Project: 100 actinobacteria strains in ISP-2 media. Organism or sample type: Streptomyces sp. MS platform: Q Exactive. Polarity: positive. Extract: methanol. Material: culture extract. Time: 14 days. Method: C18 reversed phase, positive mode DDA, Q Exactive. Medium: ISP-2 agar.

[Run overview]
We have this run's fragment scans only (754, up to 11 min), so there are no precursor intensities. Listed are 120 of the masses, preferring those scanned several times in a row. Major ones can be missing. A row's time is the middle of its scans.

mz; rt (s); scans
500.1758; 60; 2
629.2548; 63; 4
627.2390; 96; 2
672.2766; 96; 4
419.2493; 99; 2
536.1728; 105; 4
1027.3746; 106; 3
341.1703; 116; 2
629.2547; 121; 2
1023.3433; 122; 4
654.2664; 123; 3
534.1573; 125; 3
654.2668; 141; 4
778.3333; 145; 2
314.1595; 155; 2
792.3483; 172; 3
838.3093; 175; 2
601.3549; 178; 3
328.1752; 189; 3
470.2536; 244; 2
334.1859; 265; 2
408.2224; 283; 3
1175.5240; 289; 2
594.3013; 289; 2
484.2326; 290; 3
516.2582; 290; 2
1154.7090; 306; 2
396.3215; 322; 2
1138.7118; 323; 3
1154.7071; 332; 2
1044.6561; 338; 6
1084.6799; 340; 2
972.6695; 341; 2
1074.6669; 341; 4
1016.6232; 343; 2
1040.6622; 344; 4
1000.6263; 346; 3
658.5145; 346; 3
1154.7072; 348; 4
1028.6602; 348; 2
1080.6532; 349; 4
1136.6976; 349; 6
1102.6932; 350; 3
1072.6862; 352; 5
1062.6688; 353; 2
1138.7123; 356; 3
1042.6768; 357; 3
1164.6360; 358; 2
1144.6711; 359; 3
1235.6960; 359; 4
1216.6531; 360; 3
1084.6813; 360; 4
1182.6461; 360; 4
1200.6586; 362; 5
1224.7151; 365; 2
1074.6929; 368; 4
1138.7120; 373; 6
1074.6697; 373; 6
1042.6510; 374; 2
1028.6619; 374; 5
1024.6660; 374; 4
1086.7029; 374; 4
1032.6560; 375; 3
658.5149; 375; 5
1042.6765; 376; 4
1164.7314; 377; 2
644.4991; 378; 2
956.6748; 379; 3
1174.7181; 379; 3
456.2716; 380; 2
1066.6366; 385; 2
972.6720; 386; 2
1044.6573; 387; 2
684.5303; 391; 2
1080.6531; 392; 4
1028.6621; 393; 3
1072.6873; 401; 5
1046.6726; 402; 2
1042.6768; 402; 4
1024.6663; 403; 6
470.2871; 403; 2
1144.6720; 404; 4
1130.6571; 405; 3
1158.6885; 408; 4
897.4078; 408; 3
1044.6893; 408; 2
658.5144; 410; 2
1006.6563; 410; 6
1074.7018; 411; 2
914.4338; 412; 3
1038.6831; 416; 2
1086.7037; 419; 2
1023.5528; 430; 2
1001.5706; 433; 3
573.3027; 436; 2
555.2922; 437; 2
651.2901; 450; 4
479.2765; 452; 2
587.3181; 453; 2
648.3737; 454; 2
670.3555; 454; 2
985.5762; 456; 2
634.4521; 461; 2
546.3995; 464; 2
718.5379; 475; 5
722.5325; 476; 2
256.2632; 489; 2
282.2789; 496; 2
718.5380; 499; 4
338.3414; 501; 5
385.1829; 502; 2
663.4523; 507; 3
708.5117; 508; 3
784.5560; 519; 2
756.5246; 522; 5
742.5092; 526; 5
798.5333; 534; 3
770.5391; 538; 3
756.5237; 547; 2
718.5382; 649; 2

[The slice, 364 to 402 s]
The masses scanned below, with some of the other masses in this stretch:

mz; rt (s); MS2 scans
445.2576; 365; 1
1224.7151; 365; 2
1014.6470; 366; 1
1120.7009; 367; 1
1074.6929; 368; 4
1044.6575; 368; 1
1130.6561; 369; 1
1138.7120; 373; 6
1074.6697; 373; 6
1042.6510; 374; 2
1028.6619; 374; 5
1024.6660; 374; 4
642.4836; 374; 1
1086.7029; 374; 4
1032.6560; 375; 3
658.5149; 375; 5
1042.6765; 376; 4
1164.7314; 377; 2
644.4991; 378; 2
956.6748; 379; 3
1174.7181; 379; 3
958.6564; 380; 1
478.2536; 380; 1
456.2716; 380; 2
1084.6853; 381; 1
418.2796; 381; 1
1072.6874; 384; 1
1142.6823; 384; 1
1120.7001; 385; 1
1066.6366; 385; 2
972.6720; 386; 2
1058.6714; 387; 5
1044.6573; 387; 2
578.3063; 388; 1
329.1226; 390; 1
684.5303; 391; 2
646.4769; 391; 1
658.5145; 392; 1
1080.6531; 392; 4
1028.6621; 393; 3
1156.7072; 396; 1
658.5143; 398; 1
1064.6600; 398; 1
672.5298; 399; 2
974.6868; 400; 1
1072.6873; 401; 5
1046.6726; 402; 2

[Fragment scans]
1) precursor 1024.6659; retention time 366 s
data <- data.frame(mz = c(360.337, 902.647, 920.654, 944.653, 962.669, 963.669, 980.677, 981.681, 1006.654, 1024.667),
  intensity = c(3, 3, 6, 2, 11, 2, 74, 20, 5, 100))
Likely formula C54H93N3O15 ([M+H]+, ion C54H94N3O15+).
Fragment ions: 1024.667: C54H94N3O15+ precursor | 1006.654: C54H92N3O14+ (H2O lost) | 980.677: C53H94N3O13+ (CO2 lost) | 962.669: C53H92N3O12+ (CH2O3 lost) | 920.654: C51H90N3O11+

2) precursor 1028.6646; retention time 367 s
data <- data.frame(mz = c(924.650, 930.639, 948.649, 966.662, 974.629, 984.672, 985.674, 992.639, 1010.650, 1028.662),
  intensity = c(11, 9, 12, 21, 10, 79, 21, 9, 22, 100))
Best ion formula, uncertain: C53H94N3O16+.
Fragment ions: 1028.662: C53H94N3O16+ precursor | 1010.650: C53H92N3O15+ (H2O lost) | 992.639: C53H90N3O14+ (2 H2O lost) | 984.672: C52H94N3O14+ (CO2 lost) | 974.629: C53H88N3O13+ (3 H2O lost) | 966.662: C52H92N3O13+ (CH2O3 lost) | 948.649: C52H90N3O12+ (CH4O4 lost) | 930.639: C52H88N3O11+ | 924.650: C50H90N3O12+

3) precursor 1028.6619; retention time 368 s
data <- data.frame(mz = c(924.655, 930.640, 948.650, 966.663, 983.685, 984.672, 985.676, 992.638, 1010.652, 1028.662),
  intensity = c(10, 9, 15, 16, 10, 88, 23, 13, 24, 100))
Best ion formula, uncertain: C53H94N3O16+.
Fragment ions: 1028.662: C53H94N3O16+ precursor | 1010.652: C53H92N3O15+ (H2O lost) | 992.638: C53H90N3O14+ (2 H2O lost) | 984.672: C52H94N3O14+ (CO2 lost) | 966.663: C52H92N3O13+ (CH2O3 lost) | 948.650: C52H90N3O12+ (CH4O4 lost) | 930.640: C52H88N3O11+ | 924.655: C50H90N3O12+

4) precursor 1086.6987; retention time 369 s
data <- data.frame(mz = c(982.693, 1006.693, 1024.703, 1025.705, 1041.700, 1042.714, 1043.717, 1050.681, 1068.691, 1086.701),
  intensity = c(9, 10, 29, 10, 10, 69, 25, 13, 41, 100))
Losses from the precursor: H2O to 1068.691, 2 H2O to 1050.681.

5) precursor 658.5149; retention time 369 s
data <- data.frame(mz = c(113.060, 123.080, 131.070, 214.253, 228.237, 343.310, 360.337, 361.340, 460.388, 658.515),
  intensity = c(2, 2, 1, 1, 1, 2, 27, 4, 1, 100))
Best ion formula, uncertain: C39H68N3O5+.
Fragment ions: 658.515: C39H68N3O5+ precursor | 460.388: C28H50N3O2+ | 360.337: C23H42N3+ | 343.310: C23H39N2+ | 214.253: C14H32N+ | 131.070: C6H11O3+ | 123.080: C8H11O+ | 113.060: C6H9O2+

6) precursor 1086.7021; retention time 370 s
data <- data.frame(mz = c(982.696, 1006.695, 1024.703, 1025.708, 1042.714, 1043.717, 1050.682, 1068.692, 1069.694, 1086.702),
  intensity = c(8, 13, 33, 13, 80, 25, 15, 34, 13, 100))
Losses from the precursor: H2O to 1068.692, 2 H2O to 1050.682, CO2 to 1042.714.

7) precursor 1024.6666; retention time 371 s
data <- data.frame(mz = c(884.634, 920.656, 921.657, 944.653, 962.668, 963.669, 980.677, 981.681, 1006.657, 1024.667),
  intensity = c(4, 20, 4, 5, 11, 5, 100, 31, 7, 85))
Likely formula C54H93N3O15 ([M+H]+, ion C54H94N3O15+).
Fragment ions: 1024.667: C54H94N3O15+ precursor | 1006.657: C54H92N3O14+ (H2O lost) | 980.677: C53H94N3O13+ (CO2 lost) | 962.668: C53H92N3O12+ (CH2O3 lost) | 920.656: C51H90N3O11+

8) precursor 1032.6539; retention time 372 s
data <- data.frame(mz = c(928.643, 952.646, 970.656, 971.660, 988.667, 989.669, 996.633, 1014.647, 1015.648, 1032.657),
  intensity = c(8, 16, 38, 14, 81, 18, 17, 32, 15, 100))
Losses from the precursor: H2O to 1014.647, 2 H2O to 996.633, CO2 to 988.667.

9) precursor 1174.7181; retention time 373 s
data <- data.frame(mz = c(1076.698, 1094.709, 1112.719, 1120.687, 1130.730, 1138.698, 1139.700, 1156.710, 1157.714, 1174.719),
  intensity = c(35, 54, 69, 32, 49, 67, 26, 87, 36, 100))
Losses from the precursor: H2O to 1156.710, 2 H2O to 1138.698, CO2 to 1130.730, 3 H2O to 1120.687.

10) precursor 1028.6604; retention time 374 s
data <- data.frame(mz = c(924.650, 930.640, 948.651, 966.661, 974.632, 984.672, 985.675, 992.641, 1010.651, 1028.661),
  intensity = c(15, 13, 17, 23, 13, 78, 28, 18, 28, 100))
Likely formula C53H93N3O16 ([M+H]+, ion C53H94N3O16+).
Fragment ions: 1028.661: C53H94N3O16+ precursor | 1010.651: C53H92N3O15+ (H2O lost) | 992.641: C53H90N3O14+ (2 H2O lost) | 984.672: C52H94N3O14+ (CO2 lost) | 974.632: C53H88N3O13+ (3 H2O lost) | 966.661: C52H92N3O13+ (CH2O3 lost) | 948.651: C52H90N3O12+ (CH4O4 lost) | 930.640: C52H88N3O11+ | 924.650: C50H90N3O12+

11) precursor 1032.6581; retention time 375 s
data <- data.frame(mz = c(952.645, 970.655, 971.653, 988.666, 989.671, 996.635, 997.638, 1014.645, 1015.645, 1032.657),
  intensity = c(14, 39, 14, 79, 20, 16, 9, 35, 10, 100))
Losses from the precursor: H2O to 1014.645, 2 H2O to 996.635, CO2 to 988.666.

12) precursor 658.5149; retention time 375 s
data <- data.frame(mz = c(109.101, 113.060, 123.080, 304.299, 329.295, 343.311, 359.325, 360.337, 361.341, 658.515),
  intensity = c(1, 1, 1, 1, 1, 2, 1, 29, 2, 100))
Best ion formula, uncertain: C39H68N3O5+.
Fragment ions: 658.515: C39H68N3O5+ precursor | 360.337: C23H42N3+ | 343.311: C23H39N2+ | 123.080: C8H11O+

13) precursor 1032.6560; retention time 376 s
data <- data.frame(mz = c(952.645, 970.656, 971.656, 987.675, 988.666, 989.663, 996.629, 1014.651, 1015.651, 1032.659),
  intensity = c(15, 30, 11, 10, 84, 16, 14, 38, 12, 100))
Losses from the precursor: CO2 to 988.666.

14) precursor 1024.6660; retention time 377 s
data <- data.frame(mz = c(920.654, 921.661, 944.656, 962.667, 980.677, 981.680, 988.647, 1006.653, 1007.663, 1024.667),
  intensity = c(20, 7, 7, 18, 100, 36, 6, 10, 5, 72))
Likely formula C54H93N3O15 ([M+H]+, ion C54H94N3O15+).
Fragment ions: 1024.667: C54H94N3O15+ precursor | 1006.653: C54H92N3O14+ (H2O lost) | 988.647: C54H90N3O13+ (2 H2O lost) | 980.677: C53H94N3O13+ (CO2 lost) | 962.667: C53H92N3O12+ (CH2O3 lost) | 944.656: C53H90N3O11+ (CH4O4 lost)

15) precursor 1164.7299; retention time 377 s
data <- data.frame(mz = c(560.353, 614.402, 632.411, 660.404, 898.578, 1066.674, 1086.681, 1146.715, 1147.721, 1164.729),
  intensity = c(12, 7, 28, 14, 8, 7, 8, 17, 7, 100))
Losses from the precursor: H2O to 1146.715, C6H6 to 1086.681.

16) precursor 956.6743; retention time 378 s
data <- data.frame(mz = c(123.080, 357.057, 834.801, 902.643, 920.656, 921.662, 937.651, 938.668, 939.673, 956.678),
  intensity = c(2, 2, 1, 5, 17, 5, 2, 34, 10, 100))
Losses from the precursor: 2 H2O to 920.656, 3 H2O to 902.643.

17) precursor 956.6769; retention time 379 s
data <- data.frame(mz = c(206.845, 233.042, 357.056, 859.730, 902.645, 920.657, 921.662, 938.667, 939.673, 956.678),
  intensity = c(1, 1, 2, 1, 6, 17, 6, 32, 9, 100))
Losses from the precursor: H2O to 938.667, 2 H2O to 920.657, 3 H2O to 902.645.

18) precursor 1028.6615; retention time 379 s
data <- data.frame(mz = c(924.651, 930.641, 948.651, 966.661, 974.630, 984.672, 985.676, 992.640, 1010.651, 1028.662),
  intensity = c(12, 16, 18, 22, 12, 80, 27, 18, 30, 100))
Likely formula C53H93N3O16 ([M+H]+, ion C53H94N3O16+).
Fragment ions: 1028.662: C53H94N3O16+ precursor | 1010.651: C53H92N3O15+ (H2O lost) | 992.640: C53H90N3O14+ (2 H2O lost) | 984.672: C52H94N3O14+ (CO2 lost) | 974.630: C53H88N3O13+ (3 H2O lost) | 966.661: C52H92N3O13+ (CH2O3 lost) | 948.651: C52H90N3O12+ (CH4O4 lost) | 930.641: C52H88N3O11+ | 924.651: C50H90N3O12+

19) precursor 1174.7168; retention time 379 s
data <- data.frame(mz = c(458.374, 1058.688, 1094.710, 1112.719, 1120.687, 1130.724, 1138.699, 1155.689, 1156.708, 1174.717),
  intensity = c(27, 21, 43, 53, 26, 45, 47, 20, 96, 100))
Losses from the precursor: H2O to 1156.708, 2 H2O to 1138.699, CO2 to 1130.724, 3 H2O to 1120.687.

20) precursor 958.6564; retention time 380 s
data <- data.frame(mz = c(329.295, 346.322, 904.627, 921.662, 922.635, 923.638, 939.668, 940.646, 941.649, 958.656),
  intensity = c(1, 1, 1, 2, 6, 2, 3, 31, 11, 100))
Losses from the precursor: H2O to 940.646, 2 H2O to 922.635.

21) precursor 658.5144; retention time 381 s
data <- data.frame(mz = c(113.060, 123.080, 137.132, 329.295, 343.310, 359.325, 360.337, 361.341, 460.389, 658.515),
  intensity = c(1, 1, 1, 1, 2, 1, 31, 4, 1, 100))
Best ion formula, uncertain: C39H68N3O5+.
Fragment ions: 658.515: C39H68N3O5+ precursor | 360.337: C23H42N3+ | 343.310: C23H39N2+ | 329.295: C22H37N2+

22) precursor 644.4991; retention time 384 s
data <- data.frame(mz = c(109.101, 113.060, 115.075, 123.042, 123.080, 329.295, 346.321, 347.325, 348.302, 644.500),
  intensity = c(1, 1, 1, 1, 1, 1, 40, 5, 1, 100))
Candidate ion formulas, none certain: C38H66N3O5+, score 0.15.

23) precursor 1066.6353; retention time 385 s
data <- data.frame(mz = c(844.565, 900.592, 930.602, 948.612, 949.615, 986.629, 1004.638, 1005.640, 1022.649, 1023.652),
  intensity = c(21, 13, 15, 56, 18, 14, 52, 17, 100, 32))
[M+Na]+ of C53H93N3O17; a weak lead is Neocopiamycin A, CC(CCCC=CCCCNC(=N)N)CC(C)C1OC(=O)C=CC(C)C(O)CC(O)C(C)C(O)CCC(C)C(O)CC2(O)OC(CC(OC(=O)CC(=O)O)CC(O)CC(O)C(C)C(O)C=CC1C)CC(O)C2O or something close to it.
Fragment ions: 1022.649: C52H93N3NaO15+ (CO2 lost) | 1004.638: C52H91N3NaO14+ (CH2O3 lost) | 986.629: C52H89N3NaO13+ (CH4O4 lost)
Ranked candidates for C53H93N3O17 [M+Na]+: Neocopiamycin A, CC(CCCC=CCCCNC(=N)N)CC(C)C1OC(=O)C=CC(C)C(O)CC(O)C(C)C(O)CCC(C)C(O)CC2(O)OC(CC(OC(=O)CC(=O)O)CC(O)CC(O)C(C)C(O)C=CC1C)CC(O)C2O 26% | other 74%

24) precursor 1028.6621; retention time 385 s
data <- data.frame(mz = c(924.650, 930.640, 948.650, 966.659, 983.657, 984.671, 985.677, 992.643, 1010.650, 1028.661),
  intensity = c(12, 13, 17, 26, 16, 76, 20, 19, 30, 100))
Likely formula C53H93N3O16 ([M+H]+, ion C53H94N3O16+).
Fragment ions: 1028.661: C53H94N3O16+ precursor | 1010.650: C53H92N3O15+ (H2O lost) | 992.643: C53H90N3O14+ (2 H2O lost) | 984.671: C52H94N3O14+ (CO2 lost) | 966.659: C52H92N3O13+ (CH2O3 lost) | 948.650: C52H90N3O12+ (CH4O4 lost) | 930.640: C52H88N3O11+ | 924.650: C50H90N3O12+

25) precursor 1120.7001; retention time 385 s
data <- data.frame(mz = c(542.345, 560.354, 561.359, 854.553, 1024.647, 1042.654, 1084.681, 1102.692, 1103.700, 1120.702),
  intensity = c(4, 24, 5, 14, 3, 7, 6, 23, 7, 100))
Losses from the precursor: H2O to 1102.692, 2 H2O to 1084.681, C6H6 to 1042.654.

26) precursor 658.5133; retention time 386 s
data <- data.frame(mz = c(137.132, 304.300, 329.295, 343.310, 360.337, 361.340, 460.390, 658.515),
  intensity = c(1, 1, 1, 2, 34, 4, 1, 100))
Best ion formula, uncertain: C39H68N3O5+.
Fragment ions: 658.515: C39H68N3O5+ precursor | 360.337: C23H42N3+ | 343.310: C23H39N2+

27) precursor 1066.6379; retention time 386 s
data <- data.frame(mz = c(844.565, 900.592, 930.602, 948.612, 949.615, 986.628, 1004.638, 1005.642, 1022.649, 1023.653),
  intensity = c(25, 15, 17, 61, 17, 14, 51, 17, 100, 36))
[M+Na]+ of C53H93N3O17; a weak lead is Neocopiamycin A, CC(CCCC=CCCCNC(=N)N)CC(C)C1OC(=O)C=CC(C)C(O)CC(O)C(C)C(O)CCC(C)C(O)CC2(O)OC(CC(OC(=O)CC(=O)O)CC(O)CC(O)C(C)C(O)C=CC1C)CC(O)C2O or something close to it.
Fragment ions: 1022.649: C52H93N3NaO15+ (CO2 lost) | 1004.638: C52H91N3NaO14+ (CH2O3 lost) | 986.628: C52H89N3NaO13+ (CH4O4 lost)
Ranked candidates for C53H93N3O17 [M+Na]+: Neocopiamycin A, CC(CCCC=CCCCNC(=N)N)CC(C)C1OC(=O)C=CC(C)C(O)CC(O)C(C)C(O)CCC(C)C(O)CC2(O)OC(CC(OC(=O)CC(=O)O)CC(O)CC(O)C(C)C(O)C=CC1C)CC(O)C2O 26% | other 74%

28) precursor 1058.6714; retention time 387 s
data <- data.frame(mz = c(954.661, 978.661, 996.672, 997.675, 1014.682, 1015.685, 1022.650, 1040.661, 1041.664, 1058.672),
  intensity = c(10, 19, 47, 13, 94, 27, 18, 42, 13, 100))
[M+H]+ of C54H95N3O17; probably Niphithricin A, Copiamycin, CNC(=N)NCCCC=CCCCC(C)CC(C)C1OC(=O)C=CC(C)C(O)CC(O)C(C)C(O)CCC(C)C(O)CC2(O)OC(CC(OC(=O)CC(=O)O)CC(O)CC(O)C(C)C(O)C=CC1C)CC(O)C2O or a near isomer. Likely class: Macrolides and analogues.
Fragment ions: 1058.672: C54H96N3O17+ precursor | 1040.661: C54H94N3O16+ (H2O lost) | 1022.650: C54H92N3O15+ (2 H2O lost) | 1014.682: C53H96N3O15+ (CO2 lost) | 996.672: C53H94N3O14+ (CH2O3 lost) | 978.661: C53H92N3O13+ (CH4O4 lost) | 954.661: C51H92N3O13+
Ranked candidates for C54H95N3O17 [M+H]+: Niphithricin A, Copiamycin, CNC(=N)NCCCC=CCCCC(C)CC(C)C1OC(=O)C=CC(C)C(O)CC(O)C(C)C(O)CCC(C)C(O)CC2(O)OC(CC(OC(=O)CC(=O)O)CC(O)CC(O)C(C)C(O)C=CC1C)CC(O)C2O 36% | other 64%

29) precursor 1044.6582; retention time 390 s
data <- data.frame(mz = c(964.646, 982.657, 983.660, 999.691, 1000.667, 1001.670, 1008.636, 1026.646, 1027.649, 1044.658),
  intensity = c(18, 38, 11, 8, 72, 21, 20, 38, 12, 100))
Appears at about the same time as scan 23, and the two masses fit one molecule, C53H93N3O17, as [M+Na]+ there and [M+H]+ here. [M+H]+ of C53H93N3O17; a weak lead is Neocopiamycin A, CC(CCCC=CCCCNC(=N)N)CC(C)C1OC(=O)C=CC(C)C(O)CC(O)C(C)C(O)CCC(C)C(O)CC2(O)OC(CC(OC(=O)CC(=O)O)CC(O)CC(O)C(C)C(O)C=CC1C)CC(O)C2O or something close to it. Likely class: Macrolides and analogues.
Fragment ions: 1044.658: C53H94N3O17+ precursor | 1026.646: C53H92N3O16+ (H2O lost) | 1008.636: C53H90N3O15+ (2 H2O lost) | 1000.667: C52H94N3O15+ (CO2 lost) | 982.657: C52H92N3O14+ (CH2O3 lost) | 964.646: C52H90N3O13+ (CH4O4 lost)
Ranked candidates for C53H93N3O17 [M+H]+: Neocopiamycin A, CC(CCCC=CCCCNC(=N)N)CC(C)C1OC(=O)C=CC(C)C(O)CC(O)C(C)C(O)CCC(C)C(O)CC2(O)OC(CC(OC(=O)CC(=O)O)CC(O)CC(O)C(C)C(O)C=CC1C)CC(O)C2O 45% | CNC(=N)NCCCC=CCCCC(C)CC(C)C1CC=CC(O)C(C)C(O)CC(O)CC(OC(=O)CC(=O)O)CC2CC(O)C(O)C(O)(CC(O)C(C)CCC(O)C(C)C(O)CC(O)C(C)C=CC(=O)O1)O2 (in silico) 3% | other 52%

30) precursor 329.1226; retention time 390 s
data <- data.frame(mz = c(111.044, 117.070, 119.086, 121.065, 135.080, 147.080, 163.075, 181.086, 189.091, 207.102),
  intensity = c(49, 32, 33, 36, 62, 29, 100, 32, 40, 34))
Likely formula C15H20O8 ([M+H]+, ion C15H21O8+).
Fragment ions: 207.102: C12H15O3+ | 189.091: C12H13O2+ | 181.086: C10H13O3+ | 163.075: C10H11O2+ | 147.080: C10H11O+ | 135.080: C9H11O+ | 121.065: C8H9O+ | 119.086: C9H11+ | 117.070: C9H9+ | 111.044: C6H7O2+

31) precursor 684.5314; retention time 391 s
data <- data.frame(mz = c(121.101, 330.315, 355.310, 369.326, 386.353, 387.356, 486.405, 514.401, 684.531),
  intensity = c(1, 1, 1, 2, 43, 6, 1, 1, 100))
Candidate ion formulas, none certain: C41H70N3O5+, score 0.24.

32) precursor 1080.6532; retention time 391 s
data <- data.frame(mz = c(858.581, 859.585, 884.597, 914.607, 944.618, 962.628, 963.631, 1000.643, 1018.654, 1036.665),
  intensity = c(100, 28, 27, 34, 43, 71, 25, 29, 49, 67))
[M+Na]+ of C54H95N3O17; probably Niphithricin A, Copiamycin, CNC(=N)NCCCC=CCCCC(C)CC(C)C1OC(=O)C=CC(C)C(O)CC(O)C(C)C(O)CCC(C)C(O)CC2(O)OC(CC(OC(=O)CC(=O)O)CC(O)CC(O)C(C)C(O)C=CC1C)CC(O)C2O or a near isomer.
Fragment ions: 1036.665: C53H95N3NaO15+ (CO2 lost) | 1018.654: C53H93N3NaO14+ (CH2O3 lost) | 1000.643: C53H91N3NaO13+ (CH4O4 lost)
Ranked candidates for C54H95N3O17 [M+Na]+: Niphithricin A, Copiamycin, CNC(=N)NCCCC=CCCCC(C)CC(C)C1OC(=O)C=CC(C)C(O)CC(O)C(C)C(O)CCC(C)C(O)CC2(O)OC(CC(OC(=O)CC(=O)O)CC(O)CC(O)C(C)C(O)C=CC1C)CC(O)C2O 13% | other 87%

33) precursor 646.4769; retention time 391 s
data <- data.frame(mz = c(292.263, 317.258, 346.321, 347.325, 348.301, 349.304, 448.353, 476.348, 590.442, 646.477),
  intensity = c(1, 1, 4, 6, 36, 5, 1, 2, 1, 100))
Candidate ion formulas, none certain: C37H64N3O6+, score 0.42.

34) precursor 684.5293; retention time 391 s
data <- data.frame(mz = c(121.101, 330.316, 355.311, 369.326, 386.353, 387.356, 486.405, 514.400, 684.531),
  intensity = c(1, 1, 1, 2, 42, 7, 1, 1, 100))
Candidate ion formulas, none certain: C41H70N3O5+, score 0.11.

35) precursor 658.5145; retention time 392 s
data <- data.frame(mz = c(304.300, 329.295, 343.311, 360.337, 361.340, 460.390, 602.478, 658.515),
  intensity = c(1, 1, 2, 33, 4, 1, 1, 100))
Best ion formula, uncertain: C39H68N3O5+.
Fragment ions: 658.515: C39H68N3O5+ precursor | 360.337: C23H42N3+ | 343.311: C23H39N2+

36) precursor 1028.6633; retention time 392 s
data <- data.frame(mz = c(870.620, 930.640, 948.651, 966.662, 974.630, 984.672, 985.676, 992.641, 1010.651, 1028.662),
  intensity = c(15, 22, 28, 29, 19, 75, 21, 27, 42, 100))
Likely formula C53H93N3O16 ([M+H]+, ion C53H94N3O16+).
Fragment ions: 1028.662: C53H94N3O16+ precursor | 1010.651: C53H92N3O15+ (H2O lost) | 992.641: C53H90N3O14+ (2 H2O lost) | 984.672: C52H94N3O14+ (CO2 lost) | 974.630: C53H88N3O13+ (3 H2O lost) | 966.662: C52H92N3O13+ (CH2O3 lost) | 948.651: C52H90N3O12+ (CH4O4 lost) | 930.640: C52H88N3O11+ | 870.620: C50H84N3O9+

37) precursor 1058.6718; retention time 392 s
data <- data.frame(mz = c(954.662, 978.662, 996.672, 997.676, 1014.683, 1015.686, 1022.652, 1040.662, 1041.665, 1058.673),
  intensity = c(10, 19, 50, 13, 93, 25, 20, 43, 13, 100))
[M+H]+ of C54H95N3O17; probably Niphithricin A, Copiamycin, CNC(=N)NCCCC=CCCCC(C)CC(C)C1OC(=O)C=CC(C)C(O)CC(O)C(C)C(O)CCC(C)C(O)CC2(O)OC(CC(OC(=O)CC(=O)O)CC(O)CC(O)C(C)C(O)C=CC1C)CC(O)C2O or a near isomer. Likely class: Macrolides and analogues.
Fragment ions: 1058.673: C54H96N3O17+ precursor | 1040.662: C54H94N3O16+ (H2O lost) | 1022.652: C54H92N3O15+ (2 H2O lost) | 1014.683: C53H96N3O15+ (CO2 lost) | 996.672: C53H94N3O14+ (CH2O3 lost) | 978.662: C53H92N3O13+ (CH4O4 lost) | 954.662: C51H92N3O13+
Ranked candidates for C54H95N3O17 [M+H]+: Niphithricin A, Copiamycin, CNC(=N)NCCCC=CCCCC(C)CC(C)C1OC(=O)C=CC(C)C(O)CC(O)C(C)C(O)CCC(C)C(O)CC2(O)OC(CC(OC(=O)CC(=O)O)CC(O)CC(O)C(C)C(O)C=CC1C)CC(O)C2O 36% | other 64%

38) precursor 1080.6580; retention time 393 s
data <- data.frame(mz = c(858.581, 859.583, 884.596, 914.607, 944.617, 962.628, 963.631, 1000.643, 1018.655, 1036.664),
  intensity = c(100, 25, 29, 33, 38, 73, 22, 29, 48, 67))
[M+Na]+ of C54H95N3O17; probably Niphithricin A, Copiamycin, CNC(=N)NCCCC=CCCCC(C)CC(C)C1OC(=O)C=CC(C)C(O)CC(O)C(C)C(O)CCC(C)C(O)CC2(O)OC(CC(OC(=O)CC(=O)O)CC(O)CC(O)C(C)C(O)C=CC1C)CC(O)C2O or a near isomer.
Fragment ions: 1036.664: C53H95N3NaO15+ (CO2 lost) | 1018.655: C53H93N3NaO14+ (CH2O3 lost) | 1000.643: C53H91N3NaO13+ (CH4O4 lost)
Ranked candidates for C54H95N3O17 [M+Na]+: Niphithricin A, Copiamycin, CNC(=N)NCCCC=CCCCC(C)CC(C)C1OC(=O)C=CC(C)C(O)CC(O)C(C)C(O)CCC(C)C(O)CC2(O)OC(CC(OC(=O)CC(=O)O)CC(O)CC(O)C(C)C(O)C=CC1C)CC(O)C2O 13% | other 87%

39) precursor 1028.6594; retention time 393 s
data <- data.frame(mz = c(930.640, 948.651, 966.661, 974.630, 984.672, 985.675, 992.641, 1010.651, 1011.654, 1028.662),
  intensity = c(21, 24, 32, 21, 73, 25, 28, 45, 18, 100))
Likely formula C53H93N3O16 ([M+H]+, ion C53H94N3O16+).
Fragment ions: 1028.662: C53H94N3O16+ precursor | 1010.651: C53H92N3O15+ (H2O lost) | 992.641: C53H90N3O14+ (2 H2O lost) | 984.672: C52H94N3O14+ (CO2 lost) | 974.630: C53H88N3O13+ (3 H2O lost) | 966.661: C52H92N3O13+ (CH2O3 lost) | 948.651: C52H90N3O12+ (CH4O4 lost) | 930.640: C52H88N3O11+

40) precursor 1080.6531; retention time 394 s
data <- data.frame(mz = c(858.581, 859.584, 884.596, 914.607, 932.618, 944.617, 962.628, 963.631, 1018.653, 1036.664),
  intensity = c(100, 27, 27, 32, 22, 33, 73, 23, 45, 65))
[M+Na]+ of C54H95N3O17; probably Niphithricin A, Copiamycin, CNC(=N)NCCCC=CCCCC(C)CC(C)C1OC(=O)C=CC(C)C(O)CC(O)C(C)C(O)CCC(C)C(O)CC2(O)OC(CC(OC(=O)CC(=O)O)CC(O)CC(O)C(C)C(O)C=CC1C)CC(O)C2O or a near isomer.
Fragment ions: 1036.664: C53H95N3NaO15+ (CO2 lost) | 1018.653: C53H93N3NaO14+ (CH2O3 lost)
Ranked candidates for C54H95N3O17 [M+Na]+: Niphithricin A, Copiamycin, CNC(=N)NCCCC=CCCCC(C)CC(C)C1OC(=O)C=CC(C)C(O)CC(O)C(C)C(O)CCC(C)C(O)CC2(O)OC(CC(OC(=O)CC(=O)O)CC(O)CC(O)C(C)C(O)C=CC1C)CC(O)C2O 13% | other 87%

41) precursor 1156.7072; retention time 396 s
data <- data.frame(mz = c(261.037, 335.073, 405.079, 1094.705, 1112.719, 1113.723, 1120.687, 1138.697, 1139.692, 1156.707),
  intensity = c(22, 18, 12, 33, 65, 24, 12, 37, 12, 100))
Losses from the precursor: H2O to 1138.697, 2 H2O to 1120.687, CO2 to 1112.719.

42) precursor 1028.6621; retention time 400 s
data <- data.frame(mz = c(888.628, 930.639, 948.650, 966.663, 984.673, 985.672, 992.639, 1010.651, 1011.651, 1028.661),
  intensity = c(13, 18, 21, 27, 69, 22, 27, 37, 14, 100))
Best ion formula, uncertain: C53H94N3O16+.
Fragment ions: 1028.661: C53H94N3O16+ precursor | 1010.651: C53H92N3O15+ (H2O lost) | 992.639: C53H90N3O14+ (2 H2O lost) | 984.673: C52H94N3O14+ (CO2 lost) | 966.663: C52H92N3O13+ (CH2O3 lost) | 948.650: C52H90N3O12+ (CH4O4 lost) | 930.639: C52H88N3O11+

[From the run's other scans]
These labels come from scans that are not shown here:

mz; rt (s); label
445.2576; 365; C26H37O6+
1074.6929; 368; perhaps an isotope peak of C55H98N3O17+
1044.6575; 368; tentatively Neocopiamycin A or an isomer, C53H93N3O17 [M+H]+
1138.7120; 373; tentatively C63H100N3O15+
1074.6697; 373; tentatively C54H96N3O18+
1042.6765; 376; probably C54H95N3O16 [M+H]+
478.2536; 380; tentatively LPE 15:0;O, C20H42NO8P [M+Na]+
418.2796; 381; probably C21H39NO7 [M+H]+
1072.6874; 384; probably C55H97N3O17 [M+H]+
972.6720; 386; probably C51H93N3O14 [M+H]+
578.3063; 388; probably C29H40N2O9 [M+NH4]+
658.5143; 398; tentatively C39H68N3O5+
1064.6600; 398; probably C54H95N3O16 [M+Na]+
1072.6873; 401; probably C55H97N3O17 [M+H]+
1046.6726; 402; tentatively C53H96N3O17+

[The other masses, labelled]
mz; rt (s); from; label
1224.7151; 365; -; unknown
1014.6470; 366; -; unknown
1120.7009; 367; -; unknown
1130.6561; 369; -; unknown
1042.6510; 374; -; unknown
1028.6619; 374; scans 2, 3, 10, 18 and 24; probably C53H93N3O16 [M+H]+
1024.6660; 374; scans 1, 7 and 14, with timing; probably [M+H-H2O]+ of the molecule that gives 1042.6765 (C54H95N3O16)
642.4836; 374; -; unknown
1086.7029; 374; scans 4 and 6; unknown
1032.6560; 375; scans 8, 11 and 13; unknown
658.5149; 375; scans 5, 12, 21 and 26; tentatively C39H68N3O5+
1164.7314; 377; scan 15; unknown
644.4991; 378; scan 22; unknown
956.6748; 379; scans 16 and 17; unknown
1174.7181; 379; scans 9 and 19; unknown
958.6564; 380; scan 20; unknown
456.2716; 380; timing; probably [M+H]+ of the molecule that gives 478.2536 (tentatively LPE 15:0;O)
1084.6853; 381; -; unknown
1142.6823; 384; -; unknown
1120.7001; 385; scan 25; unknown
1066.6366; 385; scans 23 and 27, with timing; probably [M+Na]+ of the molecule that gives 1044.6573 (tentatively Neocopiamycin A or an isomer)
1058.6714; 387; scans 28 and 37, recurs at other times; likely Niphithricin A, Copiamycin or an isomer, C54H95N3O17 [M+H]+ (perhaps background, or a peak's tail)
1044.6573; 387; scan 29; tentatively Neocopiamycin A or an isomer, C53H93N3O17 [M+H]+
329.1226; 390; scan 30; probably C15H20O8 [M+H]+
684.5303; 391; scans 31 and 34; unknown
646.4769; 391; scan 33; unknown
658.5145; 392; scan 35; tentatively C39H68N3O5+
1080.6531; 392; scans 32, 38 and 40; likely Niphithricin A, Copiamycin or an isomer, C54H95N3O17 [M+Na]+
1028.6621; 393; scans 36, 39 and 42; probably C53H93N3O16 [M+H]+
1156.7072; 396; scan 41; unknown
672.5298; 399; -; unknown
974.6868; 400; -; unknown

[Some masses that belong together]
- At 376 s, 2 masses probably come from one molecule, C54H95N3O16: 1042.6765 [M+H]+ and 1024.6660 [M+H-H2O]+.
- At 380 s, 2 masses probably come from one molecule, tentatively LPE 15:0;O (C20H42NO8P): 478.2536 [M+Na]+ and 456.2716 [M+H]+.
- At 387 s, 2 masses probably come from one molecule, tentatively Neocopiamycin A or an isomer (C53H93N3O17): 1044.6573 [M+H]+ and 1066.6366 [M+Na]+.